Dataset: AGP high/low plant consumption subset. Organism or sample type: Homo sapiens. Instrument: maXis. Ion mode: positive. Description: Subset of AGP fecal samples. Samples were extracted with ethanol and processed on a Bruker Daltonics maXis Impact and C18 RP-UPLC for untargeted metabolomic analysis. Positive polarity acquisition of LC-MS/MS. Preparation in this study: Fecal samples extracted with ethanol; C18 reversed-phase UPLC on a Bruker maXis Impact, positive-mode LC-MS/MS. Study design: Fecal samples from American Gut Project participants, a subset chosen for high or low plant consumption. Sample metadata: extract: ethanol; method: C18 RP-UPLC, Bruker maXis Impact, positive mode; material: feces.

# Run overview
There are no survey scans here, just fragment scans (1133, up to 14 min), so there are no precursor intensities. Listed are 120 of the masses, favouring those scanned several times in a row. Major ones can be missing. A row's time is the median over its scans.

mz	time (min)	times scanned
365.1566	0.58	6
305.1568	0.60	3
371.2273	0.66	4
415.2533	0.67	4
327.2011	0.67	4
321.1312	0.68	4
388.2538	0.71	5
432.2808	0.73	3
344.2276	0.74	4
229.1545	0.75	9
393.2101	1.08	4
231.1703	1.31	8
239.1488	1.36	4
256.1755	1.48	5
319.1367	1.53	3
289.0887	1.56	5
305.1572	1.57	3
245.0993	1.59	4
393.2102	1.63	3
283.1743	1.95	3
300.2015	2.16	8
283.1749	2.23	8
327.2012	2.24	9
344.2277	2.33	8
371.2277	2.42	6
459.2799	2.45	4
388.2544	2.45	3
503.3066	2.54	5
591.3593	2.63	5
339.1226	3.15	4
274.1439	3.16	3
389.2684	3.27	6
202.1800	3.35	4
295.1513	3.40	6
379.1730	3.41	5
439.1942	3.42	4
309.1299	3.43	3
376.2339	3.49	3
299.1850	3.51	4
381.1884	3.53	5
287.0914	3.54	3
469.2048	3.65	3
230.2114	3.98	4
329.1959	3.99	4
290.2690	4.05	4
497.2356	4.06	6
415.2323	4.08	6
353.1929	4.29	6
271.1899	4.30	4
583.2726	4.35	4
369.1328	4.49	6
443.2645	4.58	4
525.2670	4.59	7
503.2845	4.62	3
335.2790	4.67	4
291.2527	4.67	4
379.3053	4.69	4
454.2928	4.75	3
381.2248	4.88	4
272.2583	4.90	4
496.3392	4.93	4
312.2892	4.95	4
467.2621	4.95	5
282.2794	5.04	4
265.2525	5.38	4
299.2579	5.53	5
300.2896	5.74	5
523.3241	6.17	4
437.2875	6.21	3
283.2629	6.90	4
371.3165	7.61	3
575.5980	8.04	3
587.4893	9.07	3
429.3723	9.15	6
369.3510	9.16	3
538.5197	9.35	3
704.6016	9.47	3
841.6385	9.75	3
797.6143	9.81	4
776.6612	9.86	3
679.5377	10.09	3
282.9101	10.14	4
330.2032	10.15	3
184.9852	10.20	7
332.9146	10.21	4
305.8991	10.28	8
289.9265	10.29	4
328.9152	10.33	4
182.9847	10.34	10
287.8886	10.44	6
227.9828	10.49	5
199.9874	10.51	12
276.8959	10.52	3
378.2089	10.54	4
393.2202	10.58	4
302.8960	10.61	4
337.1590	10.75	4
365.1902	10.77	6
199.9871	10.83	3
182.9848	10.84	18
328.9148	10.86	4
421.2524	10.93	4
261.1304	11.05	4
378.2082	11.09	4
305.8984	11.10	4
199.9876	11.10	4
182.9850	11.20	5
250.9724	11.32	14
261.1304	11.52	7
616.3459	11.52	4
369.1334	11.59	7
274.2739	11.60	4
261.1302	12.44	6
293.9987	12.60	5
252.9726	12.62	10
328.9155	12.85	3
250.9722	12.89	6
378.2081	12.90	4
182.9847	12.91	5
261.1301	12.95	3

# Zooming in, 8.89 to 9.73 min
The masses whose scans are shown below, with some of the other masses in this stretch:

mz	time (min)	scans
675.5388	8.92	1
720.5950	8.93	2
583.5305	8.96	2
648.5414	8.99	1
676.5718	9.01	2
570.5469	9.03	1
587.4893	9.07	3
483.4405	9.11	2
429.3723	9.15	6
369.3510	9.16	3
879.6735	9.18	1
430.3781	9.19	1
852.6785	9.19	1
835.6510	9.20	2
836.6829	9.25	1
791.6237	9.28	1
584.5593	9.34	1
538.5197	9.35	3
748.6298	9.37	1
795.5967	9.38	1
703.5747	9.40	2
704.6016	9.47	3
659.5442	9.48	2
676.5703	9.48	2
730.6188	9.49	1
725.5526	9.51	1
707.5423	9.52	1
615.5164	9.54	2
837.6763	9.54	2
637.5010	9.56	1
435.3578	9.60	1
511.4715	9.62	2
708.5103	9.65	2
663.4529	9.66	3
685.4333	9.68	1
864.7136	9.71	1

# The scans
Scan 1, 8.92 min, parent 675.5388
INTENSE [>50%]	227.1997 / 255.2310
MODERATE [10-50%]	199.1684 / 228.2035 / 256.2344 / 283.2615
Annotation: Candidate ion formulas, none certain: C38H75O9+ 0.43. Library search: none.

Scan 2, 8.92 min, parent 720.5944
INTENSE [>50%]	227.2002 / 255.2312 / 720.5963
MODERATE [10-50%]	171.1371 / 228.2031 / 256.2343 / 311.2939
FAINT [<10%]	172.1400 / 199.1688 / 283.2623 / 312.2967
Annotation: Fragments with one fitting formula: 171.1371 C10H19O2+. Candidate ion formulas, none certain: C47H78NO4+ 0.21. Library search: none.

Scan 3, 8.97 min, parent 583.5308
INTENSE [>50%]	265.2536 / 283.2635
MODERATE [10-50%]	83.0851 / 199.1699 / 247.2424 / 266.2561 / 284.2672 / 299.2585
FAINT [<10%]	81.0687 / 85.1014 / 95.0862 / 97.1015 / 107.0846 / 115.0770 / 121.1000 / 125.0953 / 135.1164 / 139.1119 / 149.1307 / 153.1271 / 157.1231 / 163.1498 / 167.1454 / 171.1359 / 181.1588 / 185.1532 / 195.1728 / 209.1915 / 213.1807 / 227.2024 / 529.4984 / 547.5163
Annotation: The ion is C36H71O5+. A better scan would help confirm this.

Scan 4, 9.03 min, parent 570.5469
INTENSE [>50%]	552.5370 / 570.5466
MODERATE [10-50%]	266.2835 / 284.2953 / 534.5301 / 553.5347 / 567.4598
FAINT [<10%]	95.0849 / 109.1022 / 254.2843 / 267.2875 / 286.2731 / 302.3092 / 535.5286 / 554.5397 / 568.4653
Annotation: The ion is C35H72NO4+. A better scan would help confirm this.

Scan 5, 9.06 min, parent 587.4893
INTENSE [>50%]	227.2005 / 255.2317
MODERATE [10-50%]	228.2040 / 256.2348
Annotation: Ion formula probably C34H67O7+.
Peak formulas, by exact mass:
255.2317 C16H31O2+
227.2005 C14H27O2+

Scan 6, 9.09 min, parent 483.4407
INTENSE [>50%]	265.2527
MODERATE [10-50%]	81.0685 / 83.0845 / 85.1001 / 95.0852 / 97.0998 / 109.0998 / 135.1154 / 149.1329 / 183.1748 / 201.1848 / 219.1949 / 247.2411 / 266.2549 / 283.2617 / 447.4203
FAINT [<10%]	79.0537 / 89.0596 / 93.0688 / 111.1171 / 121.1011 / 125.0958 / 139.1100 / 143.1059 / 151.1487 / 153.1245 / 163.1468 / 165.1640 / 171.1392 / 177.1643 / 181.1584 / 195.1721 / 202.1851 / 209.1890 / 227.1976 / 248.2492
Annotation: The ion is C30H59O4+.

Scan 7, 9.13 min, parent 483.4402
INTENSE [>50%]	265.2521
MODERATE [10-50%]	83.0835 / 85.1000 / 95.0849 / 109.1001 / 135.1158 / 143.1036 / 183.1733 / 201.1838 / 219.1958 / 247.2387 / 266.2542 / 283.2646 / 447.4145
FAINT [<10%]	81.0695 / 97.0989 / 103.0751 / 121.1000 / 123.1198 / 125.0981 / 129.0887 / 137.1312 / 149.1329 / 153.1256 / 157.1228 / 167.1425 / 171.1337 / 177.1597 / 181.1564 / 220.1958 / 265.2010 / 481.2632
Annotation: Candidate ion formulas, none certain: C30H59O4+ 0.62. The first would be C30H58O4 as [M+H]+. If C30H59O4+: peaks explained: 265.2521 C18H33O+, 201.1838 C12H25O2+, 183.1733 C12H23O+, 167.1425 C11H19O+, 149.1329 C11H17+, 137.1312 C10H17+, 135.1158 C10H15+, 121.1000 C9H13+, 109.1001 C8H13+, 103.0751 C5H11O2+, 95.0849 C7H11+, 85.1000 C6H13+, 81.0695 C6H9+. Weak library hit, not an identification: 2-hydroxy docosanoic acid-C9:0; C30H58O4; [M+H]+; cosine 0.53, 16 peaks.

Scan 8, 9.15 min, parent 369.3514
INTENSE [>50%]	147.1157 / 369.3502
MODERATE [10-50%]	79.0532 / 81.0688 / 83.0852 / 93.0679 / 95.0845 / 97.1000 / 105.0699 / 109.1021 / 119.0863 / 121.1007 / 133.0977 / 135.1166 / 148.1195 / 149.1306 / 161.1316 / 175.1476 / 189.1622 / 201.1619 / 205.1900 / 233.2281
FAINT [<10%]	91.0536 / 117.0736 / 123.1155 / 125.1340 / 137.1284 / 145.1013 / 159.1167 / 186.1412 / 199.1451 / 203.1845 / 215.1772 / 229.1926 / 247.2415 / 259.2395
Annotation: The ion is C27H45+. Likely class: Steroids and steroid derivatives.
Peak formulas, by exact mass:
369.3502 precursor
247.2415 C18H31+
189.1622 C14H21+
175.1476 C13H19+
161.1316 C12H17+
159.1167 C12H15+
147.1157 C11H15+
145.1013 C11H13+
135.1166 C10H15+
123.1155 C9H15+
121.1007 C9H13+
105.0699 C8H9+
97.1000 C7H13+
95.0845 C7H11+
91.0536 C7H7+
83.0852 C6H11+
81.0688 C6H9+
79.0532 C6H7+
Candidates, with the chance of each:
Cholestan-3-One, CC(C)CCCC(C)C1CCC2C3CCC4CC(=O)CCC4(C)C3CCC12C as [M+H-H2O]+, p=0.14
5-beta-cholestan-3-beta,6-beta-diol, CC(C)CCCC(C)C1CCC2C3CC(O)C4CC(O)CCC4(C)C3CCC12C as [M+H-2H2O]+, p=0.05
CC(C)CCCC(C)C1CCC2C3CCC4CC(O)CC(O)C4(C)C3CCC12C as [M+H-2H2O]+, p=0.05
5alpha-Hydroxycholesterol, CC(C)CCCC(C)C1CCC2C3CCC4(O)CC(O)CCC4(C)C3CCC12C as [M+H-2H2O]+, p=0.03
5beta-cholestane-3alpha,7alpha-diol, CC(C)CCCC(C)C1CCC2C3C(O)CC4CC(O)CCC4(C)C3CCC12C as [M+H-2H2O]+, p=0.03
something else, p=0.70

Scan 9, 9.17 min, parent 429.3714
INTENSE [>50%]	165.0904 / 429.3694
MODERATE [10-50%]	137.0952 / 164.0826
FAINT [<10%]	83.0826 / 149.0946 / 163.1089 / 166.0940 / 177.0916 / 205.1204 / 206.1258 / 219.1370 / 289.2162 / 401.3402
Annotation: C29H49O2+; most likely C29H48O2 as [M+H]+. No structure assigned. Likely class: Prenol lipids.
Peak formulas, by exact mass:
429.3694 precursor
401.3402 C27H45O2+ (C2H4 lost)
289.2162 C19H29O2+
219.1370 C14H19O2+
165.0904 C10H13O2+
164.0826 C10H12O2+•
149.0946 C10H13O+
137.0952 C9H13O+

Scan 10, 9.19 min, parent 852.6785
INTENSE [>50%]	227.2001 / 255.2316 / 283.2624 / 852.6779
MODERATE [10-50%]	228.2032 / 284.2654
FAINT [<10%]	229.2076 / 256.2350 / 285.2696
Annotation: C46H94NO12+; most likely C46H90O12 as [M+NH4]+. No structure assigned. Likely class: Glycerolipids.
Peak formulas, by exact mass:
852.6779 precursor
283.2624 C18H35O2+
255.2316 C16H31O2+
227.2001 C14H27O2+
Candidates for C46H90O12 [M+NH4]+, with the chance of each:
CCCCCCCCCCCCCCCC(=O)OCCOCCOCCOCCOCCOCCOCCOCCOCCOC(=O)CCCCCCCCCCC, p=0.48
CCCCCCCCCCCCCC(=O)OCCOCCOCCOCCOCCOCCOCCOCCOCCOC(=O)CCCCCCCCCCCCC (in silico), p=0.06
something else, p=0.46

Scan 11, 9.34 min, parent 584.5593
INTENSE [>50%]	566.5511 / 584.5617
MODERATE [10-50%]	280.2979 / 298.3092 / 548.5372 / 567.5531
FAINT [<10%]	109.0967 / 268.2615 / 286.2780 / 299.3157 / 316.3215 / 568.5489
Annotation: The ion is C36H74NO4+.

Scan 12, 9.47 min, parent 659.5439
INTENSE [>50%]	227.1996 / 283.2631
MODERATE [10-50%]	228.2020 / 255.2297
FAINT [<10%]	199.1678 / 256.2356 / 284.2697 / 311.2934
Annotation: [M+H]+ of C38H74O8; probably CCCCCCCCCCCCCCCC(=O)OCCOCCOCCOCCOCCOC(=O)CCCCCCCCCCC or a near isomer.
Peak formulas, by exact mass:
311.2934 C20H39O2+
283.2631 C18H35O2+
227.1996 C14H27O2+
199.1678 C12H23O2+

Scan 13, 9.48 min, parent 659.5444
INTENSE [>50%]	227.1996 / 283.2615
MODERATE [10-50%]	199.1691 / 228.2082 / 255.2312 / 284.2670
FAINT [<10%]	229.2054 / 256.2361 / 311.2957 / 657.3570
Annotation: [M+H]+ of C38H74O8; probably CCCCCCCCCCCCCCCC(=O)OCCOCCOCCOCCOCCOC(=O)CCCCCCCCCCC or a near isomer.
Peak formulas, by exact mass:
283.2615 C18H35O2+
255.2312 C16H31O2+
227.1996 C14H27O2+
199.1691 C12H23O2+

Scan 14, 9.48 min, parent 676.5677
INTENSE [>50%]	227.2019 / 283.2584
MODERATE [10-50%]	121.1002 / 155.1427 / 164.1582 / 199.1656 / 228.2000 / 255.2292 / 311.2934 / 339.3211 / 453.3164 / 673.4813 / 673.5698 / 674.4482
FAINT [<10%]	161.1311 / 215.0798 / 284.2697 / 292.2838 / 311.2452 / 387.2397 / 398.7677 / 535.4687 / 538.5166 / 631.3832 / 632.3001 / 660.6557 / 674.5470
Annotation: Elutes with scan 12, and the two masses fit one molecule, C38H74O8, as [M+H]+ there and [M+NH4]+ here. Without that clue: Fragments with one fitting formula: 155.1427 C10H19O+, 121.1002 C9H13+. Formula: undetermined. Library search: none.

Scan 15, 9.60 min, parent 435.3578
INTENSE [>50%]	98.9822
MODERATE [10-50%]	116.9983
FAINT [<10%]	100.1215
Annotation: Ion formula probably C24H52O4P+. A better scan would help confirm this. Much of the strong signal is not assigned to this ion.

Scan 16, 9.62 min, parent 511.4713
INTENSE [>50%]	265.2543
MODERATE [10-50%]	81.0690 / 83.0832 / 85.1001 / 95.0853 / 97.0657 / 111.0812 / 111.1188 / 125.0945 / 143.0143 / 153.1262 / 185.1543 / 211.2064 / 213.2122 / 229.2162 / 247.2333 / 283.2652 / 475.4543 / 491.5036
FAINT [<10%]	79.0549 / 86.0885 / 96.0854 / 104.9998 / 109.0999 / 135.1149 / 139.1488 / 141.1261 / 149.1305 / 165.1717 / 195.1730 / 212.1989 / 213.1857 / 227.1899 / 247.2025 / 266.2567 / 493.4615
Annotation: The ion is C32H63O4+. A better scan would help confirm this.

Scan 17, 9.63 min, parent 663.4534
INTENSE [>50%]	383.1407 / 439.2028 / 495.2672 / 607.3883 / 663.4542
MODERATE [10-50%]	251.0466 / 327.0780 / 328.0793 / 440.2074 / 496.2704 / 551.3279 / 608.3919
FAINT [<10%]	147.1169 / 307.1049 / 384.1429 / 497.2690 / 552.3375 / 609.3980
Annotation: Likely Tris(2,4-di-tert-butylphenyl)phosphate, CC(C)(C)c1ccc(OP(=O)(Oc2ccc(C(C)(C)C)cc2C(C)(C)C)Oc2ccc(C(C)(C)C)cc2C(C)(C)C)c(C(C)(C)C)c1 (C42H63O4P, [M+H]+). Likely class: Organic phosphoric acids and derivatives.
Peak formulas, by exact mass:
663.4542 precursor
607.3883 C38H56O4P+ (C4H8 lost)
551.3279 C34H48O4P+
439.2028 C26H32O4P+
383.1407 C22H24O4P+
251.0466 C12H12O4P+
147.1169 C11H15+
Candidates for C42H63O4P [M+H]+, with the chance of each:
Tris(2,4-di-tert-butylphenyl)phosphate, CC(C)(C)c1ccc(OP(=O)(Oc2ccc(C(C)(C)C)cc2C(C)(C)C)Oc2ccc(C(C)(C)C)cc2C(C)(C)C)c(C(C)(C)C)c1, p=0.80
something else, p=0.20

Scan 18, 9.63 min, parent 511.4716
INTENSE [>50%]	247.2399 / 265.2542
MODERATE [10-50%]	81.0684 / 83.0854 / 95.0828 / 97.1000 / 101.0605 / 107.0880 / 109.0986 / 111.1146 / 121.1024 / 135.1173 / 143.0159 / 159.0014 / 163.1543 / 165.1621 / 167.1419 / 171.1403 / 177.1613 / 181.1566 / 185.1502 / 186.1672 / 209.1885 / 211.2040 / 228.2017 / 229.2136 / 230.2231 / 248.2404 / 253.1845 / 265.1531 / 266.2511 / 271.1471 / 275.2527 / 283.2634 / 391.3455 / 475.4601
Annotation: The ion is C32H63O4+. Much of the strong signal is not assigned to this ion.

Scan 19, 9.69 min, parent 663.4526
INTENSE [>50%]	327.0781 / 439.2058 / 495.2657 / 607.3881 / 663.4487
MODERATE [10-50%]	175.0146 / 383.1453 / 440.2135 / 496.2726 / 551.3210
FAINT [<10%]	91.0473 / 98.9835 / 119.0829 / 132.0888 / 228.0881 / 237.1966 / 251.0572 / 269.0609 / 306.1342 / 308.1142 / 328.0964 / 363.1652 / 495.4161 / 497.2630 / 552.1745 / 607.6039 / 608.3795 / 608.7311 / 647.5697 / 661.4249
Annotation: Likely Tris(2,4-di-tert-butylphenyl)phosphate, CC(C)(C)c1ccc(OP(=O)(Oc2ccc(C(C)(C)C)cc2C(C)(C)C)Oc2ccc(C(C)(C)C)cc2C(C)(C)C)c(C(C)(C)C)c1 (C42H63O4P, [M+H]+).

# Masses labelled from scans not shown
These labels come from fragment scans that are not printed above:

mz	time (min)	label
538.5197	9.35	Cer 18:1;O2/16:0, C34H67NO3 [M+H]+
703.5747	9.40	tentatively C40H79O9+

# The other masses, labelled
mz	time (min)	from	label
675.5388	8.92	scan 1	unknown
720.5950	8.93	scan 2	unknown
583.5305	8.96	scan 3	probably C36H71O5+
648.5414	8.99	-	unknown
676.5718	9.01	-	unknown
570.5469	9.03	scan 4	probably C35H72NO4+
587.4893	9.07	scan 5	tentatively C34H67O7+
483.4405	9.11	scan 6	probably C30H59O4+
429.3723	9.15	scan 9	probably C29H48O2 [M+H]+
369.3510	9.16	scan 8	C27H45+
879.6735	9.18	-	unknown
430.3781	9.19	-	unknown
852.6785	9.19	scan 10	probably C46H90O12 [M+NH4]+
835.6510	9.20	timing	probably [M+H]+ of the molecule that gives 852.6785 (C46H90O12)
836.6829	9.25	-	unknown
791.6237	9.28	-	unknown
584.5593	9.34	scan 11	probably C36H74NO4+
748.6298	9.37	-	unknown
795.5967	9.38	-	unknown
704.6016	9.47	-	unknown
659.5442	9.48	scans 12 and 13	likely CCCCCCCCCCCCCCCC(=O)OCCOCCOCCOCCOCCOC(=O)CCCCCCCCCCC or an isomer, C38H74O8 [M+H]+, usually a lab contaminant
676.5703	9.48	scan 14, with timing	probably [M+NH4]+ of the molecule that gives 659.5442 (C38H74O8), usually a lab contaminant
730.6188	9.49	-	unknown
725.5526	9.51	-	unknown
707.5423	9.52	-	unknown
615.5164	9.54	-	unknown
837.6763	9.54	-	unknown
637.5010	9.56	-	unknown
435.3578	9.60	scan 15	tentatively C24H52O4P+ (the spectrum may be mixed)
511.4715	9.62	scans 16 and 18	probably C32H63O4+
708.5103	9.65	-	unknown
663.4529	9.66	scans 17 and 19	likely Tris(2,4-di-tert-butylphenyl)phosphate, C42H63O4P [M+H]+, usually a lab contaminant
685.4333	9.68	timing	probably [M+Na]+ of the molecule that gives 663.4529 (likely Tris(2,4-di-tert-butylphenyl)phosphate), usually a lab contaminant
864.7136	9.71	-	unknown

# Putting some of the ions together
- At 9.19 min, 2 masses probably come from one molecule, C46H90O12: 852.6785 [M+NH4]+ and 835.6510 [M+H]+.
- At 9.48 min, 2 masses probably come from one molecule, likely CCCCCCCCCCCCCCCC(=O)OCCOCCOCCOCCOCCOC(=O)CCCCCCCCCCC or an isomer (C38H74O8), usually a lab contaminant: 659.5442 [M+H]+ and 676.5703 [M+NH4]+.
- At 9.66 min, 2 masses probably come from one molecule, likely Tris(2,4-di-tert-butylphenyl)phosphate (C42H63O4P), usually a lab contaminant: 663.4529 [M+H]+ and 685.4333 [M+Na]+.